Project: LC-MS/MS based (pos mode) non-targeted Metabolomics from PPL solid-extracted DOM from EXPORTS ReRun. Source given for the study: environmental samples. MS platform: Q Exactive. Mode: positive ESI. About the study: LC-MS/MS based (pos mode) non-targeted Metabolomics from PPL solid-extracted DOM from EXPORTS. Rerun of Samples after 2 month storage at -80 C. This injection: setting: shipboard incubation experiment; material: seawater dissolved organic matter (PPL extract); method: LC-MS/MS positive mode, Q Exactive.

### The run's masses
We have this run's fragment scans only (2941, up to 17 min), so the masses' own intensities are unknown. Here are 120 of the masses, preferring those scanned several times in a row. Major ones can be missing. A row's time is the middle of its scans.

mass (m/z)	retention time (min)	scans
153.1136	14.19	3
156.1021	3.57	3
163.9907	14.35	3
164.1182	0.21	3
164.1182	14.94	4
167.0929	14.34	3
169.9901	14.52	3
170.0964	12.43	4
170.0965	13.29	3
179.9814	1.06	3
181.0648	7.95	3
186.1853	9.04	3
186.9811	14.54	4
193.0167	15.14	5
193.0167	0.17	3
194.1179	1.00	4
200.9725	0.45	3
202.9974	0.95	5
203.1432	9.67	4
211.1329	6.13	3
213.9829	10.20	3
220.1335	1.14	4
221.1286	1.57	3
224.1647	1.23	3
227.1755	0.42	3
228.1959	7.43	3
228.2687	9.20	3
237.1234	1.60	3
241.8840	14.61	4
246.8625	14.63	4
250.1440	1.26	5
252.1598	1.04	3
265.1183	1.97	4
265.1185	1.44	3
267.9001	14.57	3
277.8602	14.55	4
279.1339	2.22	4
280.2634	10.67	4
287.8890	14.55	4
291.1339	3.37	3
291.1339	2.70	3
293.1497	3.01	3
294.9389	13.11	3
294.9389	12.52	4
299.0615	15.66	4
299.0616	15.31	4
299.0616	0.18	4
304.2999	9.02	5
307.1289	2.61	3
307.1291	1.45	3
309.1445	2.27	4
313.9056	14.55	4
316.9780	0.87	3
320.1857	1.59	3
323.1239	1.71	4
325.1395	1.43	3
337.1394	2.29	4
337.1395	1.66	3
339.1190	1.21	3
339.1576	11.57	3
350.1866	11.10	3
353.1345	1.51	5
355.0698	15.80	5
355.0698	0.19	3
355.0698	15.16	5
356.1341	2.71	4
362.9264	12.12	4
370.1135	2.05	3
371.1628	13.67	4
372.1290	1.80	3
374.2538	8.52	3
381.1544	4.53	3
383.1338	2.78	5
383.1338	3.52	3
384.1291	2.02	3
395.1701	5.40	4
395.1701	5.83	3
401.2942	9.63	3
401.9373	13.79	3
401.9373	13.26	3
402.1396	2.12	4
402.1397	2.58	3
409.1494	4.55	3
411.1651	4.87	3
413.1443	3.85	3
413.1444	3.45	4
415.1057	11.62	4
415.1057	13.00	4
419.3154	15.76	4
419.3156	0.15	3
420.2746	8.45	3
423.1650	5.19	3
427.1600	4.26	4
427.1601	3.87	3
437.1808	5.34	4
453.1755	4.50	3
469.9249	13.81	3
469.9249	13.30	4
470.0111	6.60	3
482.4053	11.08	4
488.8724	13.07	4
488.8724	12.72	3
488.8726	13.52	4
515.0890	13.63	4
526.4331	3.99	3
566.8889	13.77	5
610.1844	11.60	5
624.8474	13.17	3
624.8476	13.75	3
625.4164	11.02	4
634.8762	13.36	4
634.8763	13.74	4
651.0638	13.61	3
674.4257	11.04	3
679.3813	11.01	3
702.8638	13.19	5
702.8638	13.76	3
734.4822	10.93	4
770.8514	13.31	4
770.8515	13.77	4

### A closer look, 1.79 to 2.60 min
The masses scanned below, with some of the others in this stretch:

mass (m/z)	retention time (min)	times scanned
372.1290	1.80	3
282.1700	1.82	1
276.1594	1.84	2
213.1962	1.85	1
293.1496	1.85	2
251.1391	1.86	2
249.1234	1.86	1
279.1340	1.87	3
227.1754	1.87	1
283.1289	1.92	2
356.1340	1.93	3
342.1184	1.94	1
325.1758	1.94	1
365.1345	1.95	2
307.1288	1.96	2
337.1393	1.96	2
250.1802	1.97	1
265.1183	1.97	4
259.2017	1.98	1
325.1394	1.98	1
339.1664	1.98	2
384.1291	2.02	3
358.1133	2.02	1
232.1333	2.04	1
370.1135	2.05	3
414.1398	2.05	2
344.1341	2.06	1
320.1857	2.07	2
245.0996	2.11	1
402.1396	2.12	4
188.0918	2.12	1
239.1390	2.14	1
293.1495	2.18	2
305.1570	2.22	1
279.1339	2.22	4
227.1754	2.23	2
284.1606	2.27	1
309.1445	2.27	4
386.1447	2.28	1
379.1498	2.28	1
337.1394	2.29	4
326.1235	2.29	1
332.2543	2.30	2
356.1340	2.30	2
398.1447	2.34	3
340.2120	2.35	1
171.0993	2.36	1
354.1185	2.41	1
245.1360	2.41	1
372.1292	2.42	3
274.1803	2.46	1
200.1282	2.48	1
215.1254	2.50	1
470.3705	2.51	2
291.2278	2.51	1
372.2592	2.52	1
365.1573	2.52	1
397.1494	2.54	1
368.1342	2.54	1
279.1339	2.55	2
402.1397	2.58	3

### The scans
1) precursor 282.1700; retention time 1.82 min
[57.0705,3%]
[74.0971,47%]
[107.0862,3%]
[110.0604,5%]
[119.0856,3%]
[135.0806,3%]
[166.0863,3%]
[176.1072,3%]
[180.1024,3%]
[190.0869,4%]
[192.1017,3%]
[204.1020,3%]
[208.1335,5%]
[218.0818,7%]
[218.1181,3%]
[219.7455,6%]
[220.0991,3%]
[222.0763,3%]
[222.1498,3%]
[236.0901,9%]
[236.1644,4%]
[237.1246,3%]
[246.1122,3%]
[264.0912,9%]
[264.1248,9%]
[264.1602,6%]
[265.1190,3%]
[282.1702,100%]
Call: The ion is C15H24NO4+. Confidence 0.99.
Peak assignments:
- 57.0705 C4H9+
- 74.0971 C4H12N+
- 107.0862 C8H11+
- 110.0604 C6H8NO+
- 119.0856 C9H11+
- 135.0806 C9H11O+
- 166.0863 C9H12NO2+
- 176.1072 C11H14NO+
- 180.1024 C10H14NO2+
- 192.1017 C11H14NO2+
- 204.1020 C12H14NO2+
- 208.1335 C12H18NO2+
- 218.1181 C13H16NO2+
- 222.1498 C13H20NO2+
- 236.1644 C14H22NO2+
- 264.1602 C15H22NO3+
- 282.1702 precursor

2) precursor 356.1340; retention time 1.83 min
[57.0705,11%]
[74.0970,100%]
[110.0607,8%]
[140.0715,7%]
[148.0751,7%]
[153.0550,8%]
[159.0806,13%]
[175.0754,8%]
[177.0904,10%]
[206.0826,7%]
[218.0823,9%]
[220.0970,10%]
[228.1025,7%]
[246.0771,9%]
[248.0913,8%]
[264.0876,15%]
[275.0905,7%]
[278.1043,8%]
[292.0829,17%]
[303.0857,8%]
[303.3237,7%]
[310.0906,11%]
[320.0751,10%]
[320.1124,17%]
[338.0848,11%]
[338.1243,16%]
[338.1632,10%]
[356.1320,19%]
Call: The ion is C16H22NO8+. Confidence 0.94.
Peak assignments:
- 57.0705 C4H9+
- 74.0970 C4H12N+
- 110.0607 C6H8NO+
- 140.0715 C7H10NO2+
- 148.0751 C9H10NO+
- 153.0550 C8H9O3+
- 159.0806 C11H11O+
- 175.0754 C11H11O2+
- 206.0826 C11H12NO3+
- 218.0823 C12H12NO3+
- 220.0970 C12H14NO3+
- 228.1025 C14H14NO2+
- 246.0771 C13H12NO4+
- 264.0876 C13H14NO5+
- 292.0829 C14H14NO6+
- 338.1243 C16H20NO7+
- 356.1320 precursor

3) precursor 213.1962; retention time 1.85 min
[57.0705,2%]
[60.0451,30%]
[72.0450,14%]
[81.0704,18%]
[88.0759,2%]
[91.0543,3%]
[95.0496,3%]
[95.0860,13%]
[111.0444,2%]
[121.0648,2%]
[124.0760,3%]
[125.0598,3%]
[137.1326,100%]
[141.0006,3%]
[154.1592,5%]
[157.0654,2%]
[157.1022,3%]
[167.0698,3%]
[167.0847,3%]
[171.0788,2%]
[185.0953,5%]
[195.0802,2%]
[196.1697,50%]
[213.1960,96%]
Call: The ion is C12H25N2O+. Confidence 0.99.
Peak assignments:
- 60.0451 C2H6NO+
- 72.0450 C3H6NO+
- 81.0704 C6H9+
- 95.0860 C7H11+
- 137.1326 C10H17+
- 154.1592 C10H20N+
- 196.1697 C12H22NO+
- 213.1960 precursor

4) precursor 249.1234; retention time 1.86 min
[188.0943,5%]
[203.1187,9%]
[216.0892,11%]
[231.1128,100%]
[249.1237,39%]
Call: The ion is C13H17N2O3+. Confidence 1.00.
Peak assignments:
- 203.1187 C12H15N2O+
- 216.0892 C12H12N2O2+•
- 231.1128 C13H15N2O2+
- 249.1237 precursor

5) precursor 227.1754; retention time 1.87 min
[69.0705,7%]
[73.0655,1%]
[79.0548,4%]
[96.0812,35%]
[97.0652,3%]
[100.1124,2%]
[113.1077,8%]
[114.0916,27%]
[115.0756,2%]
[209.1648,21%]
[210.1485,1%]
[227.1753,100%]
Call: The ion is C12H23N2O2+. Confidence 0.99.
Peak assignments:
- 69.0705 C5H9+
- 79.0548 C6H7+
- 96.0812 C6H10N+
- 97.0652 C6H9O+
- 100.1124 C6H14N+
- 113.1077 C6H13N2+
- 114.0916 C6H12NO+
- 115.0756 C6H11O2+
- 209.1648 C12H21N2O+
- 227.1753 precursor

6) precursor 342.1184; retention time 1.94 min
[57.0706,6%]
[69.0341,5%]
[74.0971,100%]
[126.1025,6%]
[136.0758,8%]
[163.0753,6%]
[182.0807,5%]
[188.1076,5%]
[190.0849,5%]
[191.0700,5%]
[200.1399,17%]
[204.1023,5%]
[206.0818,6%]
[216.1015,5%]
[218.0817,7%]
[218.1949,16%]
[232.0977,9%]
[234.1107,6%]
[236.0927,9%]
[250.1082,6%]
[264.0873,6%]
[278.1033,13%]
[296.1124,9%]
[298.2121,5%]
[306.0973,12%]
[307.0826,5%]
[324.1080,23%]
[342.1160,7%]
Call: Likely formula C15H19NO8 ([M+H]+, ion C15H20NO8+). Confidence 0.83.
Peak assignments:
- 57.0706 C4H9+
- 69.0341 C4H5O+
- 74.0971 C4H12N+
- 136.0758 C8H10NO+
- 163.0753 C10H11O2+
- 182.0807 C9H12NO3+
- 188.1076 C12H14NO+
- 191.0700 C11H11O3+
- 204.1023 C12H14NO2+
- 206.0818 C11H12NO3+
- 218.0817 C12H12NO3+
- 232.0977 C13H14NO3+
- 236.0927 C12H14NO4+
- 250.1082 C13H16NO4+
- 264.0873 C13H14NO5+
- 278.1033 C14H16NO5+
- 306.0973 C15H16NO6+
- 307.0826 C15H15O7+
- 324.1080 C15H18NO7+
- 342.1160 precursor

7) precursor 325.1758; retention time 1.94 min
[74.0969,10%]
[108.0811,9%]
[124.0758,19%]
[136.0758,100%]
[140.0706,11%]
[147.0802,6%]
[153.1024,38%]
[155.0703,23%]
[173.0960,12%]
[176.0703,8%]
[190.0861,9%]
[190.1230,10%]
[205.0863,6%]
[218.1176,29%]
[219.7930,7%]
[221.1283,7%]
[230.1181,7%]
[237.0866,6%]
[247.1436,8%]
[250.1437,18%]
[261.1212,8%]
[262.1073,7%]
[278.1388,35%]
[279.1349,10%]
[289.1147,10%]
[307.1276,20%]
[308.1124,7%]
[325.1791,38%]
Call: Best ion formula, uncertain: C16H25N2O5+. Confidence 0.60.
Peak assignments:
- 74.0969 C4H12N+
- 108.0811 C7H10N+
- 124.0758 C7H10NO+
- 136.0758 C8H10NO+
- 140.0706 C7H10NO2+
- 147.0802 C10H11O+
- 153.1024 C8H13N2O+
- 155.0703 C8H11O3+
- 173.0960 C12H13O+
- 176.0703 C10H10NO2+
- 190.0861 C11H12NO2+
- 190.1230 C12H16NO+
- 205.0863 C12H13O3+
- 218.1176 C13H16NO2+
- 221.1283 C12H17N2O2+
- 230.1181 C14H16NO2+
- 250.1437 C14H20NO3+
- 262.1073 C14H16NO4+
- 278.1388 C15H20NO4+
- 279.1349 C14H19N2O4+
- 325.1791 precursor

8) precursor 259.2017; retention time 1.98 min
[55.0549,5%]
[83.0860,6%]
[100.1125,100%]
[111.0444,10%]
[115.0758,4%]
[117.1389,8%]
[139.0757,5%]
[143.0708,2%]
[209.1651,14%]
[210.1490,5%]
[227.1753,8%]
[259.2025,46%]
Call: Likely formula C13H26N2O3 ([M+H]+, ion C13H27N2O3+). Confidence 0.98. Class: Fatty Acyls.
Chance of each structure for C13H26N2O3 [M+H]+:
- methyl 6-(6-aminohexylamino)-6-oxohexanoate, COC(=O)CCCCC(=O)NCCCCCCN: 45%
- 7-(6-aminohexylamino)-7-oxoheptanoic acid, NCCCCCCNC(=O)CCCCCC(=O)O: 18%
- not listed: 37%
Peak assignments:
- 55.0549 C4H7+
- 83.0860 C6H11+
- 100.1125 C6H14N+
- 111.0444 C6H7O2+
- 117.1389 C6H17N2+
- 139.0757 C8H11O2+
- 209.1651 C12H21N2O+
- 210.1490 C12H20NO2+
- 227.1753 C12H23N2O2+
- 259.2025 precursor

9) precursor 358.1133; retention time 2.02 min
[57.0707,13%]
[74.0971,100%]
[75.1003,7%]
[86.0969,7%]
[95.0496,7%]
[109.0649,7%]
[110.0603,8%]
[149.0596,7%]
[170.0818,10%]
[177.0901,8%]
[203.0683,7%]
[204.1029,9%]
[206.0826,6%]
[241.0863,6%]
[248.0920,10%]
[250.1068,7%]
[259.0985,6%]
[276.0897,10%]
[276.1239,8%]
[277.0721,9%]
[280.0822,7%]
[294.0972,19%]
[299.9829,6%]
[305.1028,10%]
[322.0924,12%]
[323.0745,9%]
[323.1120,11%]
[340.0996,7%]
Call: Best ion formula, uncertain: C15H20NO9+. Confidence 0.81.
Peak assignments:
- 57.0707 C4H9+
- 74.0971 C4H12N+
- 86.0969 C5H12N+
- 95.0496 C6H7O+
- 109.0649 C7H9O+
- 110.0603 C6H8NO+
- 149.0596 C9H9O2+
- 170.0818 C8H12NO3+
- 204.1029 C12H14NO2+
- 206.0826 C11H12NO3+
- 248.0920 C13H14NO4+
- 277.0721 C14H13O6+
- 280.0822 C13H14NO6+
- 294.0972 C14H16NO6+
- 322.0924 C15H16NO7+

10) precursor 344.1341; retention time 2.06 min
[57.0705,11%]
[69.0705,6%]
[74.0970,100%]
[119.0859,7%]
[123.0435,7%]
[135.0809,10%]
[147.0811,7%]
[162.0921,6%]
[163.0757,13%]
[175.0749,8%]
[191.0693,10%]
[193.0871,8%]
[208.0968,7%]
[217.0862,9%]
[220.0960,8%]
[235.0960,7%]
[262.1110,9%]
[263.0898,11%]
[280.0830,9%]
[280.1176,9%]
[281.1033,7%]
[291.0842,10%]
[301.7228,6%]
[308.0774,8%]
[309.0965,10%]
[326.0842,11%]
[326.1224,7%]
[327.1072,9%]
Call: The ion is C15H22NO8+. Confidence 0.90.
Peak assignments:
- 57.0705 C4H9+
- 69.0705 C5H9+
- 74.0970 C4H12N+
- 119.0859 C9H11+
- 123.0435 C7H7O2+
- 135.0809 C9H11O+
- 147.0811 C10H11O+
- 162.0921 C10H12NO+
- 163.0757 C10H11O2+
- 175.0749 C11H11O2+
- 193.0871 C11H13O3+
- 208.0968 C11H14NO3+
- 217.0862 C13H13O3+
- 280.0830 C13H14NO6+
- 281.1033 C14H17O6+

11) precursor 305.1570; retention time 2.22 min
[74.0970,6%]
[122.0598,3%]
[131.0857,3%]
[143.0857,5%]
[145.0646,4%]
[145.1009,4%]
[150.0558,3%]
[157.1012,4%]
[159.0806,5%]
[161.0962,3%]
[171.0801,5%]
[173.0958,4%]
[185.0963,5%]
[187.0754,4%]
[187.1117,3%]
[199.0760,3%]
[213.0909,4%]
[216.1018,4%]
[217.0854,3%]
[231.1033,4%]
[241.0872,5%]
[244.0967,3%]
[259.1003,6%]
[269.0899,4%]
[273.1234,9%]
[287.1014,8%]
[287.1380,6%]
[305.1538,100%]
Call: Fragments with one fitting formula: 161.0962 C11H13O+, 159.0806 C11H11O+, 157.1012 C12H13+, 143.0857 C11H11+, 131.0857 C10H11+, 74.0970 C4H12N+.

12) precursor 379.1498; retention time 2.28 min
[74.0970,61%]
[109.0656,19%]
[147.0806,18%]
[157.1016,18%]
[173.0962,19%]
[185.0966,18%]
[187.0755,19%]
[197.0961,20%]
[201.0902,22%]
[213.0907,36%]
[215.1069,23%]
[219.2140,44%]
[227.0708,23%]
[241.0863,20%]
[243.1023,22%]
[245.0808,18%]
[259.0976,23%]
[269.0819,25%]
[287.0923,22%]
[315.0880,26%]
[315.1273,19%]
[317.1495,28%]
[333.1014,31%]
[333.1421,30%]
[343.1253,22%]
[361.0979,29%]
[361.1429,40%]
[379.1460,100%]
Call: Best ion formula, uncertain: C18H23N2O7+. Confidence 0.54.
Peak assignments:
- 74.0970 C4H12N+
- 109.0656 C7H9O+
- 147.0806 C10H11O+
- 157.1016 C12H13+
- 173.0962 C12H13O+
- 185.0966 C13H13O+
- 187.0755 C12H11O2+
- 197.0961 C14H13O+
- 213.0907 C14H13O2+
- 215.1069 C14H15O2+
- 227.0708 C14H11O3+
- 241.0863 C15H13O3+
- 243.1023 C15H15O3+
- 245.0808 C14H13O4+
- 259.0976 C15H15O4+
- 269.0819 C16H13O4+
- 287.0923 C16H15O5+
- 315.0880 C17H15O6+
- 317.1495 C17H21N2O4+

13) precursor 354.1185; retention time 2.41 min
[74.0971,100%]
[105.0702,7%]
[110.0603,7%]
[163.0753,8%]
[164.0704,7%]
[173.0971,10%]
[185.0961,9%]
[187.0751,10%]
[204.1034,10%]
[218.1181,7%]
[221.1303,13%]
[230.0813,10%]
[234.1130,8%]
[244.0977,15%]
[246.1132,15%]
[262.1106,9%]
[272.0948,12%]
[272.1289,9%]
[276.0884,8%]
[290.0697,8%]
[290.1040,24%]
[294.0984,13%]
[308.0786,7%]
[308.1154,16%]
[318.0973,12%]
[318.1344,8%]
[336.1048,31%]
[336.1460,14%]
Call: The ion is C16H20NO8+. Confidence 0.94.
Peak assignments:
- 74.0971 C4H12N+
- 105.0702 C8H9+
- 110.0603 C6H8NO+
- 163.0753 C10H11O2+
- 164.0704 C9H10NO2+
- 173.0971 C12H13O+
- 185.0961 C13H13O+
- 187.0751 C12H11O2+
- 204.1034 C12H14NO2+
- 218.1181 C13H16NO2+
- 230.0813 C13H12NO3+
- 234.1130 C13H16NO3+
- 244.0977 C14H14NO3+
- 246.1132 C14H16NO3+
- 276.0884 C14H14NO5+
- 290.1040 C15H16NO5+
- 294.0984 C14H16NO6+
- 318.0973 C16H16NO6+

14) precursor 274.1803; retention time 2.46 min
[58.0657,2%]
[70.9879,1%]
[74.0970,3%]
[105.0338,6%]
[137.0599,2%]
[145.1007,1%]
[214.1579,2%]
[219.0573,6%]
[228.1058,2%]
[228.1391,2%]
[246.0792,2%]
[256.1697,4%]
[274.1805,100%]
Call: Best ion formula, uncertain: C17H24NO2+. Confidence 0.70.
Peak assignments:
- 58.0657 C3H8N+
- 74.0970 C4H12N+
- 105.0338 C7H5O+
- 137.0599 C8H9O2+
- 145.1007 C11H13+
- 228.1391 C15H18NO+
- 256.1697 C17H22NO+
- 274.1805 precursor

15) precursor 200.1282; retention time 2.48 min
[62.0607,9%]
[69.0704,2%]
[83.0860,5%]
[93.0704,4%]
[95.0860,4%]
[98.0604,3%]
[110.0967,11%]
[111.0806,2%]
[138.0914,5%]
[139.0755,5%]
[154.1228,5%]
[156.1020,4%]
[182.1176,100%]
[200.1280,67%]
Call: The ion is C10H18NO3+. Confidence 0.96.
Peak assignments:
- 62.0607 C2H8NO+
- 83.0860 C6H11+
- 93.0704 C7H9+
- 110.0967 C7H12N+
- 138.0914 C8H12NO+
- 139.0755 C8H11O2+
- 154.1228 C9H16NO+
- 182.1176 C10H16NO2+
- 200.1280 precursor

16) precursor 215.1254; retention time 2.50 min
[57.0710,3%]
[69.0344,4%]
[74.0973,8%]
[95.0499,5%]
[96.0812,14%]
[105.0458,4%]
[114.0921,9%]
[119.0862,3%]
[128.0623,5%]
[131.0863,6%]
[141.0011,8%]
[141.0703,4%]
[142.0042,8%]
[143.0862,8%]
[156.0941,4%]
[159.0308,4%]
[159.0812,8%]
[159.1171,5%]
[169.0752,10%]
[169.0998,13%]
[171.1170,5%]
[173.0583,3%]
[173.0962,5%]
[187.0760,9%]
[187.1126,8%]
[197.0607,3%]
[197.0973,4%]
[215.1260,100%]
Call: The ion is C9H20NaO4+. Another ion of the same compound would help confirm this.

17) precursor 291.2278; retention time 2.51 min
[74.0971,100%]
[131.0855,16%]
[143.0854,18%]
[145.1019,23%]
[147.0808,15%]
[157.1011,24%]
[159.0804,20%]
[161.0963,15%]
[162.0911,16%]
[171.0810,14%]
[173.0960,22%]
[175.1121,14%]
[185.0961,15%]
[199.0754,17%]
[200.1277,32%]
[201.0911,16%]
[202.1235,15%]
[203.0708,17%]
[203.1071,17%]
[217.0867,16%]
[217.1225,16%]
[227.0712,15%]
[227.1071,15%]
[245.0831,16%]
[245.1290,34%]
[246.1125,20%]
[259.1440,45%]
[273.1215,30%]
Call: No annotation.

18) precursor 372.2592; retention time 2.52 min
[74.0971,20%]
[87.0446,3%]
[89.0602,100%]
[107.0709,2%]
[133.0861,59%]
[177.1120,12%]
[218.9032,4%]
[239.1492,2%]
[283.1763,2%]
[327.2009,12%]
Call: The ion is C16H38NO8+. Confidence 0.99. Class: Organooxygen compounds.
Peak assignments:
- 89.0602 C4H9O2+
- 133.0861 C6H13O3+
- 177.1120 C8H17O4+

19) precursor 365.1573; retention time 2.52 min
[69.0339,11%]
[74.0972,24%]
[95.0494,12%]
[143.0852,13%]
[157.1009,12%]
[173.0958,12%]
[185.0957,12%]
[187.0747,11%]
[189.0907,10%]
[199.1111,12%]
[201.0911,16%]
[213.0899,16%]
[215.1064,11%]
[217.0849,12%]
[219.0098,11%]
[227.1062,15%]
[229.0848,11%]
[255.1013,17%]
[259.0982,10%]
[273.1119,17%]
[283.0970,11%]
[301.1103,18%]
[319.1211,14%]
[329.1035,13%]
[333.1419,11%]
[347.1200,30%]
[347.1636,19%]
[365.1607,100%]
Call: Reads as calcium adduct ion (CaC17H29N2O2S+). Confidence 0.52.

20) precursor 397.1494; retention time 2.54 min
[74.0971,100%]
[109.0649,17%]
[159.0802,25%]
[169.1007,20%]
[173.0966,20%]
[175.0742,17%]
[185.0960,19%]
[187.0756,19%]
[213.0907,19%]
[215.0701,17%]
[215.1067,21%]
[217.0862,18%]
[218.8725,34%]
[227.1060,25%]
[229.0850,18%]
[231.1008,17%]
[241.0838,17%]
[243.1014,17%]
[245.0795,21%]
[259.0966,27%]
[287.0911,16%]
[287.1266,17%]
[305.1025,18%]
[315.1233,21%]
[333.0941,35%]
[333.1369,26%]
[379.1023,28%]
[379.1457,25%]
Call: Best ion formula, uncertain: C19H25O9+. This scan alone may not settle the call.

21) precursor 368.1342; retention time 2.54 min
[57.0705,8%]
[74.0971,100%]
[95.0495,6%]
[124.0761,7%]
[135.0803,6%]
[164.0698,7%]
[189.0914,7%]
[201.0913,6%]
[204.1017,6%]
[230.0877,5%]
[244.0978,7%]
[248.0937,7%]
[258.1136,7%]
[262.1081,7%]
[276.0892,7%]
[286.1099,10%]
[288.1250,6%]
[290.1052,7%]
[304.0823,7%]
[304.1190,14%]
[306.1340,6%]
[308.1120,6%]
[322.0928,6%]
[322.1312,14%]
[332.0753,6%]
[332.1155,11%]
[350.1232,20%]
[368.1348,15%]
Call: Likely formula C17H21NO8 ([M+H]+, ion C17H22NO8+). Confidence 0.83.
Peak assignments:
- 57.0705 C4H9+
- 74.0971 C4H12N+
- 95.0495 C6H7O+
- 124.0761 C7H10NO+
- 135.0803 C9H11O+
- 189.0914 C12H13O2+
- 201.0913 C13H13O2+
- 204.1017 C12H14NO2+
- 230.0877 C6H16NO8+
- 244.0978 C14H14NO3+
- 258.1136 C15H16NO3+
- 262.1081 C14H16NO4+
- 304.0823 C15H14NO6+
- 304.1190 C16H18NO5+
- 306.1340 C16H20NO5+
- 322.0928 C15H16NO7+
- 368.1348 precursor

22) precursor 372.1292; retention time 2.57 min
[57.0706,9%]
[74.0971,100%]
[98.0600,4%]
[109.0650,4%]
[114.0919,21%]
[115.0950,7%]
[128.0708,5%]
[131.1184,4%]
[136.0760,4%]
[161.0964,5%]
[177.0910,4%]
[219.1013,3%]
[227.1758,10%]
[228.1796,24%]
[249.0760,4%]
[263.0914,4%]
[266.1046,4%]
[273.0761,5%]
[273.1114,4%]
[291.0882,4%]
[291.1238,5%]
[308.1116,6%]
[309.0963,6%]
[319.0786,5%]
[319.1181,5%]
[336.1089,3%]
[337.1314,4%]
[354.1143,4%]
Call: Best ion formula, uncertain: C16H22NO9+. This scan alone may not settle the call. Confidence 0.73.
Peak assignments:
- 57.0706 C4H9+
- 161.0964 C11H13O+
- 263.0914 C14H15O5+
- 273.0761 C15H13O5+

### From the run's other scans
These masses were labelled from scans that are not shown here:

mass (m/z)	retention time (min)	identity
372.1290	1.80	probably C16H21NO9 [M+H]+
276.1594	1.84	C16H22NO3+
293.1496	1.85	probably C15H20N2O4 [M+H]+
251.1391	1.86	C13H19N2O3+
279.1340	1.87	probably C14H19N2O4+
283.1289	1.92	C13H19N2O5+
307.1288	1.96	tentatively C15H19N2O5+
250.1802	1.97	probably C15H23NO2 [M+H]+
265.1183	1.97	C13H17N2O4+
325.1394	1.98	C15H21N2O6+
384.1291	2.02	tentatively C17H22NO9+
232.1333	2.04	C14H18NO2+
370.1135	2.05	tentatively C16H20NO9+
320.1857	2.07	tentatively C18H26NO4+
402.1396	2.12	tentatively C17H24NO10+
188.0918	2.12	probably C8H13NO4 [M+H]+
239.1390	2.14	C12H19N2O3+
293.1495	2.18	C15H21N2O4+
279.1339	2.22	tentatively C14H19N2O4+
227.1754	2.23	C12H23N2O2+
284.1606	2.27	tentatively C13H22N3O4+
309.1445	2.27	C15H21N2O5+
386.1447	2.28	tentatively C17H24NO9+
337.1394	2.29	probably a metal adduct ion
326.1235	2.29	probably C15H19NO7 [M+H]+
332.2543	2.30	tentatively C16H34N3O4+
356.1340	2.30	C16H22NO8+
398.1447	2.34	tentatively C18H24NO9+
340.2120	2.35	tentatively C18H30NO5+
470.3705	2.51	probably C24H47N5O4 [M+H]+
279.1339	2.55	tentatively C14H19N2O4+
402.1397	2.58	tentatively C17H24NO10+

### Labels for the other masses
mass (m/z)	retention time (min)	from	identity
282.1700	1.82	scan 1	C15H24NO4+
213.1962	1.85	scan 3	C12H25N2O+
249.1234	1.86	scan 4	C13H17N2O3+
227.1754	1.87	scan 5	C12H23N2O2+
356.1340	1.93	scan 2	C16H22NO8+
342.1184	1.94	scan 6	probably C15H19NO8 [M+H]+
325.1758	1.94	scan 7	tentatively C16H25N2O5+
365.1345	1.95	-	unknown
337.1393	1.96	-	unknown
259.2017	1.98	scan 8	probably C13H26N2O3 [M+H]+
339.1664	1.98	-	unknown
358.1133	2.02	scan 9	tentatively C15H20NO9+
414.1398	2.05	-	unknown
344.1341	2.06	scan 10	C15H22NO8+
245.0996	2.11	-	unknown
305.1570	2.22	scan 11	unknown
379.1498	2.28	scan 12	tentatively C18H23N2O7+
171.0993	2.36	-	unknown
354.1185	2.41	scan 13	C16H20NO8+
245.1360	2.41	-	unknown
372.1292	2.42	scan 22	tentatively C16H22NO9+
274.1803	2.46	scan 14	tentatively C17H24NO2+
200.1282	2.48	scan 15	C10H18NO3+
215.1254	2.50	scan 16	probably C9H20NaO4+
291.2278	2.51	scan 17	unknown
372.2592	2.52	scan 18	C16H38NO8+, in a PEG-type series, so probably a contaminant
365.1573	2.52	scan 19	probably a calcium adduct ion
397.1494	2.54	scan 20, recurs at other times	tentatively C19H25O9+ (perhaps background, or a peak's tail)
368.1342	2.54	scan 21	probably C17H21NO8 [M+H]+